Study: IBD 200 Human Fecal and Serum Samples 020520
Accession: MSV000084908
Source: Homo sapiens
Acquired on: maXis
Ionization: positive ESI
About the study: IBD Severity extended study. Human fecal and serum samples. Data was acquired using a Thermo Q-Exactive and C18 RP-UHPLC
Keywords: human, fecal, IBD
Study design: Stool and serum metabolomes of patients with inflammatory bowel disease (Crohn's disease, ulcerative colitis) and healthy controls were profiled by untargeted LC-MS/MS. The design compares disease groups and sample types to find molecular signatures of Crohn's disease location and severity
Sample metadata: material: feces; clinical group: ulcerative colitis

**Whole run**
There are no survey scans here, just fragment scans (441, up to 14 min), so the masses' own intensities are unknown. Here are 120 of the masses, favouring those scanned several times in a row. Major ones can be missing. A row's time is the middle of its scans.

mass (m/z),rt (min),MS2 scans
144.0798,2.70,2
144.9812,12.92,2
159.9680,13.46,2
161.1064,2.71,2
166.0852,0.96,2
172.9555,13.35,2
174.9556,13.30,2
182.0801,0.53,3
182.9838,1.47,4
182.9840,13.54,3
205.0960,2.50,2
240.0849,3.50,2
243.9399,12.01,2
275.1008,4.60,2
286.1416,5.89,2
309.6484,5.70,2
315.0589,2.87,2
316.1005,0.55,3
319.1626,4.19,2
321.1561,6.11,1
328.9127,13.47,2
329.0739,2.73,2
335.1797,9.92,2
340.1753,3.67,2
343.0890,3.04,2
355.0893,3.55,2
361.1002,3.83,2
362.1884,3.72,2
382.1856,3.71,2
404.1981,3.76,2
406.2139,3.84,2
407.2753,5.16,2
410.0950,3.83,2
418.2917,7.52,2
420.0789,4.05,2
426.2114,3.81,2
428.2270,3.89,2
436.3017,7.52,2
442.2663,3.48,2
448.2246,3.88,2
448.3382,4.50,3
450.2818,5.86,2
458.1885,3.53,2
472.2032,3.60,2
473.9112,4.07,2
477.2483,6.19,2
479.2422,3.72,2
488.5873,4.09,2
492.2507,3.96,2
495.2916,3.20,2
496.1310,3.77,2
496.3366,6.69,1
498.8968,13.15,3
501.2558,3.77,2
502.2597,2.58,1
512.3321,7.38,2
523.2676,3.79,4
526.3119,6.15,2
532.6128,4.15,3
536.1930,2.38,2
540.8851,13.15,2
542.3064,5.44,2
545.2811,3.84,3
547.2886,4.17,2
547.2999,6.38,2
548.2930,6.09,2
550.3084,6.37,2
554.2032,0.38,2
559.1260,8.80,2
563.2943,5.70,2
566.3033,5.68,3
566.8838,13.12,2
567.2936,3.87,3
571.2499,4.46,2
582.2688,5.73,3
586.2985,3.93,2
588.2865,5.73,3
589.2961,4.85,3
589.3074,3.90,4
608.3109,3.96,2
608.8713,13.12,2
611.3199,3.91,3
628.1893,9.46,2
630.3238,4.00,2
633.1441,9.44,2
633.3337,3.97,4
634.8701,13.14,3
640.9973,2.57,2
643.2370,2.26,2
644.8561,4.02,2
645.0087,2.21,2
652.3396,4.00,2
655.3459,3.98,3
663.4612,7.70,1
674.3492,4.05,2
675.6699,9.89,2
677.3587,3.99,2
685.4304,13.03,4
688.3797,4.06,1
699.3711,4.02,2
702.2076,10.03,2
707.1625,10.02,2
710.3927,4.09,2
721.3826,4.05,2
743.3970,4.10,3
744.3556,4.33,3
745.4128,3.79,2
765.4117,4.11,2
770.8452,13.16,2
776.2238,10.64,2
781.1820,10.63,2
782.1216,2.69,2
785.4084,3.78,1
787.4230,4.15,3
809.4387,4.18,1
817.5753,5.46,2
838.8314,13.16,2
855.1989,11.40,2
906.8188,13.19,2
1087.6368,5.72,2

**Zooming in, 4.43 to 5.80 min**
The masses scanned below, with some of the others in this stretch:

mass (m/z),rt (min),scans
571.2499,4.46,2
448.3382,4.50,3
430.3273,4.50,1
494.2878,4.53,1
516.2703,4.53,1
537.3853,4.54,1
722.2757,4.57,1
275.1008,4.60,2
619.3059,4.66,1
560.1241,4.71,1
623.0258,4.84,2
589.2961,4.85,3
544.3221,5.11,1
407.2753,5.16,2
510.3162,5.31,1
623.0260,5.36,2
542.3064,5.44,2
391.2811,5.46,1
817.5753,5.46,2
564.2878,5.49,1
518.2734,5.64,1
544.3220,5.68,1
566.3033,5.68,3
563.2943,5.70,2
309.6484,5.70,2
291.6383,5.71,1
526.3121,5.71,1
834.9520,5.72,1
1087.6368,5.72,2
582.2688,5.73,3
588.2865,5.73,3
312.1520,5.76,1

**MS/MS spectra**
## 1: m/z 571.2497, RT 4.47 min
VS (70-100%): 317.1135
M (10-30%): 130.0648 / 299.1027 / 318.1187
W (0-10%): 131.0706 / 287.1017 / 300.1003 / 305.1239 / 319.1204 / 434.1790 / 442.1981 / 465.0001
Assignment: Likely formula C32H34N4O6 ([M+H]+, ion C32H35N4O6+).
Assigned peaks:
  m/z 130.0648 C9H8N+
  m/z 299.1027 C16H15N2O4+
  m/z 305.1239 C14H17N4O4+
  m/z 317.1135 C16H17N2O5+

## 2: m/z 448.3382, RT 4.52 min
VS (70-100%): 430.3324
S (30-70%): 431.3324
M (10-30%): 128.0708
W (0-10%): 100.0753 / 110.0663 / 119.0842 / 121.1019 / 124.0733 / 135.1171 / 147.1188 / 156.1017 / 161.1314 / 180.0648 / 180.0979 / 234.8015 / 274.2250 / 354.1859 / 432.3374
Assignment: Composition C27H46NO4+; not identified further. Class: Steroids and steroid derivatives.
Assigned peaks:
  m/z 128.0708 C6H10NO2+
  m/z 135.1171 C10H15+
  m/z 430.3324 C27H44NO3+ (loss of H2O)

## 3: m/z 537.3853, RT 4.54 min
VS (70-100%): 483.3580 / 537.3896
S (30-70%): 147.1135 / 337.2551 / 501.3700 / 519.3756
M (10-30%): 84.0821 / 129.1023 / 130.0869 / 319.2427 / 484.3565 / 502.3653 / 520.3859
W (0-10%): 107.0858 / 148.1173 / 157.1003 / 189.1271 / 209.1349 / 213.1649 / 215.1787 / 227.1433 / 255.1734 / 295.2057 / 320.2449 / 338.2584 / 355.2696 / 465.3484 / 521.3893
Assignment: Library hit: Lys-CA; C30H52N2O6; [M+H]+; CC(CCC(=O)NC(CCCCN)C(=O)O)C1CCC2C3C(O)CC4CC(O)CCC4(C)C3CC(O)C12C. Regioisomers cannot be ruled out by MS2.
Assigned peaks:
  m/z 107.0858 C8H11+
  m/z 129.1023 C6H13N2O+
  m/z 130.0869 C6H12NO2+ (*C(CCCCN)C(=O)O)
  m/z 147.1135 C6H15N2O2+ (*NC(CCCCN)C(=O)O)
  m/z 213.1649 C16H21+
  m/z 227.1433 C16H19O+
  m/z 255.1734 C18H23O+
  m/z 295.2057 C21H27O+
  m/z 465.3484 C30H45N2O2+
  m/z 483.3580 C30H47N2O3+ (loss of 3 H2O)
  m/z 501.3700 C30H49N2O4+ (loss of 2 H2O)
  m/z 520.3859 C30H52N2O5+•
  m/z 537.3896 precursor

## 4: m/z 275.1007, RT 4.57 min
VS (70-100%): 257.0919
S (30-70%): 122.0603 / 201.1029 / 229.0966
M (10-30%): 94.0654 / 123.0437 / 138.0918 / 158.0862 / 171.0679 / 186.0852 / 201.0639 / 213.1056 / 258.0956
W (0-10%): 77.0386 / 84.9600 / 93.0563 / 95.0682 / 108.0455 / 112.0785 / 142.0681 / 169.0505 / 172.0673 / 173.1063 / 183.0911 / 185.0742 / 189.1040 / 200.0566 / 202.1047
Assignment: Likely formula C14H14N2O4 ([M+H]+, ion C14H15N2O4+). Class: Pyridines and derivatives.
Assigned peaks:
  m/z 77.0386 C6H5+
  m/z 94.0654 C6H8N+
  m/z 108.0455 C6H6NO+
  m/z 122.0603 C7H8NO+
  m/z 123.0437 C7H7O2+
  m/z 138.0918 C8H12NO+
  m/z 169.0505 C8H9O4+
  m/z 171.0679 C11H9NO+•
  m/z 183.0911 C12H11N2+ (loss of C2H4O4)
  m/z 201.1029 C12H13N2O+ (loss of C2H2O3)
  m/z 229.0966 C13H13N2O2+ (loss of CH2O2)
  m/z 257.0919 C14H13N2O3+ (loss of H2O)

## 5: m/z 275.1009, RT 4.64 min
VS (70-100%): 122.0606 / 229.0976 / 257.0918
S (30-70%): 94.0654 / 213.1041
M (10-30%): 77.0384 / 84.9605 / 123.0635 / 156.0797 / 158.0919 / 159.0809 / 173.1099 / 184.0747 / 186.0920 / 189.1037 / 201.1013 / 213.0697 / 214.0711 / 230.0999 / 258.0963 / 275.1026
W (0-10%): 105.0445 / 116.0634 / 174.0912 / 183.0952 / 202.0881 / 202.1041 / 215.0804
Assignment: Likely formula C14H14N2O4 ([M+H]+, ion C14H15N2O4+).
Assigned peaks:
  m/z 77.0384 C6H5+
  m/z 94.0654 C6H8N+
  m/z 105.0445 C6H5N2+
  m/z 122.0606 C7H8NO+
  m/z 159.0809 C11H11O+
  m/z 174.0912 C11H12NO+
  m/z 186.0920 C12H12NO+ (loss of C2H3NO3)
  m/z 189.1037 C11H13N2O+ (loss of C3H2O3)
  m/z 202.0881 C12H12NO2+ (loss of C2H3NO2)
  m/z 213.1041 C13H13N2O+ (loss of CH2O3)
  m/z 229.0976 C13H13N2O2+ (loss of CH2O2)
  m/z 257.0918 C14H13N2O3+ (loss of H2O)
  m/z 275.1026 precursor

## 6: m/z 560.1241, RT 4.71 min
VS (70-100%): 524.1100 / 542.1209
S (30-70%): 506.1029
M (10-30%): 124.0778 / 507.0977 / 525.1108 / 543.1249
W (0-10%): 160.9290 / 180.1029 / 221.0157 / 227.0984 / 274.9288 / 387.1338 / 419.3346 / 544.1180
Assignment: Losses from the precursor: H2O to 542.1209, 2 H2O to 524.1100.

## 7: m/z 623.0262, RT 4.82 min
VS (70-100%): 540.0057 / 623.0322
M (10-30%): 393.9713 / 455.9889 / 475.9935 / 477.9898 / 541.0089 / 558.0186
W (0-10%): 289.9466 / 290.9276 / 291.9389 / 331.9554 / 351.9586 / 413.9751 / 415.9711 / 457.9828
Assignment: Reads as inorganic or metal-containing ion. This scan alone may not settle the call.

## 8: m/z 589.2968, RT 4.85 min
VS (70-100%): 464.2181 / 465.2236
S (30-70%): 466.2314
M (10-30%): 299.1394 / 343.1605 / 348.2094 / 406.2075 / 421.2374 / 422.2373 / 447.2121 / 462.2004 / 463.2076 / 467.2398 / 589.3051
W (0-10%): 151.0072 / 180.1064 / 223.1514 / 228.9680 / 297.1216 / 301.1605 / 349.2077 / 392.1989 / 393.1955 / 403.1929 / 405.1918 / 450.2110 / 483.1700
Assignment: Likely formula C33H40N4O6 ([M+H]+, ion C33H41N4O6+). Class: Tetrapyrroles and derivatives.
Structure candidates for C33H40N4O6 [M+H]+, most likely first:
  CC=C1C(=CC2=NC(=Cc3[nH]c(CC4NC(=O)C(CC)=C4C)c(C)c3CCC(=O)O)C(CCC(=O)O)=C2C)NC(=O)C1C (in silico) 13%
  something else 87%
Assigned peaks:
  m/z 299.1394 C17H19N2O3+
  m/z 301.1605 C22H21O+
  m/z 343.1605 C14H23N4O6+
  m/z 349.2077 C14H29N4O6+
  m/z 392.1989 C23H26N3O3+
  m/z 403.1929 C26H27O4+
  m/z 405.1918 C23H25N4O3+
  m/z 406.2075 C28H26N2O+•
  m/z 422.2373 C29H30N2O+•
  m/z 464.2181 C26H30N3O5+
  m/z 467.2398 C26H33N3O5+•
  m/z 589.3051 precursor

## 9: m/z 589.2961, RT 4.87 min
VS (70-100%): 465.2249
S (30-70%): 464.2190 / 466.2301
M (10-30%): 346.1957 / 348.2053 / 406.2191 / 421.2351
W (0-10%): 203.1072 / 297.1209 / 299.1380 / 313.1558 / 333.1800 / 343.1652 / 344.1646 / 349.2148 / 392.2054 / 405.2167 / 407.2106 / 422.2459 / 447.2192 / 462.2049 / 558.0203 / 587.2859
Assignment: Likely formula C33H40N4O6 ([M+H]+, ion C33H41N4O6+). Class: Tetrapyrroles and derivatives.
Structure candidates for C33H40N4O6 [M+H]+, most likely first:
  CC=C1C(=CC2=NC(=Cc3[nH]c(CC4NC(=O)C(CC)=C4C)c(C)c3CCC(=O)O)C(CCC(=O)O)=C2C)NC(=O)C1C (in silico) 13%
  something else 87%
Assigned peaks:
  m/z 203.1072 C13H15O2+
  m/z 297.1209 C12H17N4O5+
  m/z 299.1380 C17H19N2O3+
  m/z 313.1558 C18H21N2O3+
  m/z 333.1800 C18H25N2O4+
  m/z 343.1652 C19H23N2O4+
  m/z 344.1646 C23H22NO2+
  m/z 346.1957 C24H26O2+•
  m/z 348.2053 C19H28N2O4+•
  m/z 349.2148 C19H29N2O4+
  m/z 406.2191 C29H28NO+
  m/z 421.2351 C22H33N2O6+
  m/z 422.2459 C25H32N3O3+
  m/z 447.2192 C28H31O5+
  m/z 464.2190 C26H30N3O5+
  m/z 465.2249 C26H31N3O5+•

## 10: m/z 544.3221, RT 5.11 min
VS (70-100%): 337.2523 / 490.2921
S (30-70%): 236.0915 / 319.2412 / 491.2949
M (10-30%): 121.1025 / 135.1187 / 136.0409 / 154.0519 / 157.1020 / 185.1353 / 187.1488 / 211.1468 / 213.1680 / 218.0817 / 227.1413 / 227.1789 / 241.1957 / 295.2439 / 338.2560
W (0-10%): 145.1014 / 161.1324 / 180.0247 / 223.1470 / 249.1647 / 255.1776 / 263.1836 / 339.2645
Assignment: Likely formula C31H45NO7 ([M+H]+, ion C31H46NO7+). Class: Steroids and steroid derivatives.
Structure candidates for C31H45NO7 [M+H]+, most likely first:
  CC(CCC(=O)Nc1ccc(O)c(C(=O)O)c1)C1CCC2C3C(O)CC4CC(O)CCC4(C)C3CC(O)C12C (in silico) 19%
  something else 81%
Assigned peaks:
  m/z 121.1025 C9H13+
  m/z 145.1014 C11H13+
  m/z 157.1020 C12H13+
  m/z 161.1324 C12H17+
  m/z 187.1488 C14H19+
  m/z 218.0817 C12H12NO3+
  m/z 227.1789 C17H23+
  m/z 236.0915 C12H14NO4+
  m/z 241.1957 C18H25+
  m/z 249.1647 C19H21+
  m/z 295.2439 C22H31+
  m/z 319.2412 C24H31+
  m/z 337.2523 C24H33O+
  m/z 490.2921 C28H42O7+•

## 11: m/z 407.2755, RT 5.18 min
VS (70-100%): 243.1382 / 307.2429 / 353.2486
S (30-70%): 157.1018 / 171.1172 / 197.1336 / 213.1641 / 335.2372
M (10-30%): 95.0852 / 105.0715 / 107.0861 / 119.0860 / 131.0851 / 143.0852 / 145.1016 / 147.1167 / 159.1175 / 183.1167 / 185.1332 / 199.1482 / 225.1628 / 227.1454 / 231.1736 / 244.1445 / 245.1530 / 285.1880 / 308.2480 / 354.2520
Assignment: Formula C24H38O5, ion [M+H]+. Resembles 3-alpha-7-beta-12-keto (CC(CCC(=O)O)C1CCC2C3C(O)CC4CC(O)CCC4(C)C3CC(=O)C12C) but not peak for peak; possibly an isomer. (Steroids and steroid derivatives).
Assigned peaks:
  m/z 107.0861 C8H11+
  m/z 119.0860 C9H11+
  m/z 131.0851 C10H11+
  m/z 143.0852 C11H11+
  m/z 145.1016 C11H13+
  m/z 147.1167 C11H15+
  m/z 157.1018 C12H13+
  m/z 159.1175 C12H15+
  m/z 171.1172 C13H15+
  m/z 183.1167 C14H15+
  m/z 185.1332 C14H17+
  m/z 197.1336 C15H17+
  m/z 199.1482 C15H19+
  m/z 213.1641 C16H21+
  m/z 231.1736 C16H23O+
  m/z 245.1530 C16H21O2+
  m/z 307.2429 C23H31+
  m/z 335.2372 C24H31O+
  m/z 353.2486 C24H33O2+ (loss of 3 H2O)

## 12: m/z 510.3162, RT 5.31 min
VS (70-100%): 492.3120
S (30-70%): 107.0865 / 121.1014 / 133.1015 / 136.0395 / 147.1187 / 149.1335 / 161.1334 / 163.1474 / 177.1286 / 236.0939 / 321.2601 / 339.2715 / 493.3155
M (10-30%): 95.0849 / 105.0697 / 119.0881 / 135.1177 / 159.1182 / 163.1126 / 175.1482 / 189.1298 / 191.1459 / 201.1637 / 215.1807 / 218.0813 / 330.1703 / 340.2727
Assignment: Losses from the precursor: H2O to 492.3120. Small ions: 163.1126 C11H15O+, 161.1334 C12H17+, 159.1182 C12H15+, 149.1335 C11H17+, 135.1177 C10H15+, 133.1015 C10H13+, 121.1014 C9H13+, 107.0865 C8H11+, 105.0697 C8H9+.

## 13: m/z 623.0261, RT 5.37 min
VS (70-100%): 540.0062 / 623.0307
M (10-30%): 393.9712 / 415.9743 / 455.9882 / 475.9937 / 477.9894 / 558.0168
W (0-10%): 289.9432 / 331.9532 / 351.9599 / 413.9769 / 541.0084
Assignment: Reads as inorganic or metal-containing ion. This scan alone may not settle the call.

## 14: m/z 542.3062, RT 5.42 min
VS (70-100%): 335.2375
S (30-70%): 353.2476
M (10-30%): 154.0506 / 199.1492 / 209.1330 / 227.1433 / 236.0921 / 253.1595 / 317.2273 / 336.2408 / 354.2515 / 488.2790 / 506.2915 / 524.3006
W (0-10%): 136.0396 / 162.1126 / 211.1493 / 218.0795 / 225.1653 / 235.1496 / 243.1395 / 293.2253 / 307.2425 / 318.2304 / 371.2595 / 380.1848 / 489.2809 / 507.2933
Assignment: Losses from the precursor: H2O to 524.3006, 2 H2O to 506.2915, 3 H2O to 488.2790. Small ions: 154.0506 C7H8NO3+. Tentative formulas, best first: C31H44NO7+ 0.29.

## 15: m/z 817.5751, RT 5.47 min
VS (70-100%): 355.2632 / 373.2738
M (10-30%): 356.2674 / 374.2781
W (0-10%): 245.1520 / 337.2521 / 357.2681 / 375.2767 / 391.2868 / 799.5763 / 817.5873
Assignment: Composition C48H81O10+; not identified further. Class: Steroids and steroid derivatives.
Assigned peaks:
  m/z 337.2521 C24H33O+
  m/z 355.2632 C24H35O2+
  m/z 373.2738 C24H37O3+
  m/z 817.5873 precursor

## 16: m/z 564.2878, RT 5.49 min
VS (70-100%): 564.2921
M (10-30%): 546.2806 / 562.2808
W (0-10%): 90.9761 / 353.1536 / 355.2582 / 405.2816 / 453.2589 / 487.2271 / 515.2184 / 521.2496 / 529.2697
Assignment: C30H39FN7OS+ fits the precursor's mass; [M+H]+ of C30H38FN7OS. Structure not assigned.
Assigned peaks:
  m/z 453.2589 C25H35N5OS+•
  m/z 487.2271 C27H31N6OS+ (loss of C3H8FN)
  m/z 521.2496 C28H34FN6OS+ (loss of C2H5N)
  m/z 546.2806 C30H37FN7S+ (loss of H2O)
  m/z 564.2921 precursor

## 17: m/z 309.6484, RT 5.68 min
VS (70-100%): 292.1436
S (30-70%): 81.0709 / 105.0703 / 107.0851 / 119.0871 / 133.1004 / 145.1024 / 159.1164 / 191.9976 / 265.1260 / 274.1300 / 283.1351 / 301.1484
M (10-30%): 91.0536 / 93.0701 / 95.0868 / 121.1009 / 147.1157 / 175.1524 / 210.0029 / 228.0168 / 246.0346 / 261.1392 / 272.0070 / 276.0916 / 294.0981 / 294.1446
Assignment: Small ions: 107.0851 C8H11+, 105.0703 C8H9+, 93.0701 C7H9+, 81.0709 C6H9+.

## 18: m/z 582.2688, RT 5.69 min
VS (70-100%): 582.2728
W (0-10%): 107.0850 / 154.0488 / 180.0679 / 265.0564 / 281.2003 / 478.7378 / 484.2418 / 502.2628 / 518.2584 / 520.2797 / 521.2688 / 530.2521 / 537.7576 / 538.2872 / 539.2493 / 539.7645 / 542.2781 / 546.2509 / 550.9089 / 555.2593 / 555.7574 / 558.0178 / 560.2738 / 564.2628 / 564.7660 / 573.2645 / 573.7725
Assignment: Losses from the precursor: H2O to 564.2628, 2 H2O to 546.2509, CH2O2 + H2O to 518.2584. Small ions: 107.0850 C8H11+.

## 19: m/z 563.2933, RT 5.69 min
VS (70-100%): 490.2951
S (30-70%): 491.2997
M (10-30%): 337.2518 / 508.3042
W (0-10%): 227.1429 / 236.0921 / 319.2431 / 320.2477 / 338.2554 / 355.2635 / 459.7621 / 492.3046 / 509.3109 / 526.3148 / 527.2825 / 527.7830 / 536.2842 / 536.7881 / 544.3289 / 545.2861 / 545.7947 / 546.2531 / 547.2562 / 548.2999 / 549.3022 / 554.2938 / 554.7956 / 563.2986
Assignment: No confident match or formula.

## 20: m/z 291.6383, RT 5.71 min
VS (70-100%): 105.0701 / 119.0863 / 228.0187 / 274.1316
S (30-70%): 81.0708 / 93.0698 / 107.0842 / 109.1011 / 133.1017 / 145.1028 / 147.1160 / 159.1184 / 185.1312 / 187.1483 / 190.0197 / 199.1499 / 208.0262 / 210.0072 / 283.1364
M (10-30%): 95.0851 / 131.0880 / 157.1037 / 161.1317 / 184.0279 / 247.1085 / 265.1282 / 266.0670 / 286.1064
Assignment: Small ions: 81.0708 C6H9+.

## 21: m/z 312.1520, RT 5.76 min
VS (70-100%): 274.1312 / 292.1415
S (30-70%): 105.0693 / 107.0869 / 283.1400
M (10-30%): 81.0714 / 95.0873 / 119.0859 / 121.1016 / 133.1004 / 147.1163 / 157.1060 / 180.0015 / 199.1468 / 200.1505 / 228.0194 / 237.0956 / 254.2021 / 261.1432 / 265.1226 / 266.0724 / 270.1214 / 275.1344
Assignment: Small ions: 121.1016 C9H13+, 119.0859 C9H11+, 105.0693 C8H9+.

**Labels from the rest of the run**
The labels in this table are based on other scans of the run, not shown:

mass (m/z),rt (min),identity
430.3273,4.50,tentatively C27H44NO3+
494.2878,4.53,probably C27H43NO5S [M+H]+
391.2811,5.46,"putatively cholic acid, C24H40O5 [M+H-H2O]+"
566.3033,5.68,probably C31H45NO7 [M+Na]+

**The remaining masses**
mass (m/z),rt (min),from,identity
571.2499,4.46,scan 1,probably C32H34N4O6 [M+H]+
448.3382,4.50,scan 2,C27H46NO4+
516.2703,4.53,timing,probably [M+Na]+ of the molecule that gives 494.2878 (C27H43NO5S)
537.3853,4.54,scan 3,"putatively Lys-CA, C30H52N2O6 [M+H]+"
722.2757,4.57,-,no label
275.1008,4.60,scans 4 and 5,probably C14H14N2O4 [M+H]+
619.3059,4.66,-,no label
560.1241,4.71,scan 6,no label
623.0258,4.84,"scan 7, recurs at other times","probably an inorganic or metal-containing ion (perhaps background, or a peak's tail)"
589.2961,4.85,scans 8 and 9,probably C33H40N4O6 [M+H]+
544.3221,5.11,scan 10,probably C31H45NO7 [M+H]+
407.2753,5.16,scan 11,"tentatively 3-alpha-7-beta-12-keto or an isomer, C24H38O5 [M+H]+"
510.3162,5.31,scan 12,no label
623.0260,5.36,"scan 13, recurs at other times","probably an inorganic or metal-containing ion (perhaps background, or a peak's tail)"
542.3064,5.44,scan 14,no label
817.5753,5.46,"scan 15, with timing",probably [2M+H]+ of the molecule that gives 391.2811 (putatively cholic acid)
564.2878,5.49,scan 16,probably C30H38FN7OS [M+H]+
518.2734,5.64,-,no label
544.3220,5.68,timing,probably [M+H]+ of the molecule that gives 566.3033 (C31H45NO7)
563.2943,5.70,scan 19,no label
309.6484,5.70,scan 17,no label
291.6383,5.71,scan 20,no label
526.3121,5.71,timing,probably [M+H-H2O]+ of the molecule that gives 566.3033 (C31H45NO7)
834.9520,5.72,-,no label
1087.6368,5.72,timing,probably [2M+H]+ of the molecule that gives 566.3033 (C31H45NO7)
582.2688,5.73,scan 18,no label
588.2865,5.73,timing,probably [M+2Na-H]+ of the molecule that gives 566.3033 (C31H45NO7)
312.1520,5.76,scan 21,no label

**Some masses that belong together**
- At 4.53 min, 2 masses probably come from one molecule, C27H43NO5S: 494.2878 [M+H]+ and 516.2703 [M+Na]+.
- At 5.46 min, 2 masses probably come from one molecule, putatively cholic acid (C24H40O5): 391.2811 [M+H-H2O]+ and 817.5753 [2M+H]+.
- At 5.68 min, 5 masses probably come from one molecule, C31H45NO7: 566.3033 [M+Na]+, 544.3220 [M+H]+, 526.3121 [M+H-H2O]+, 588.2865 [M+2Na-H]+ and 1087.6368 [2M+H]+.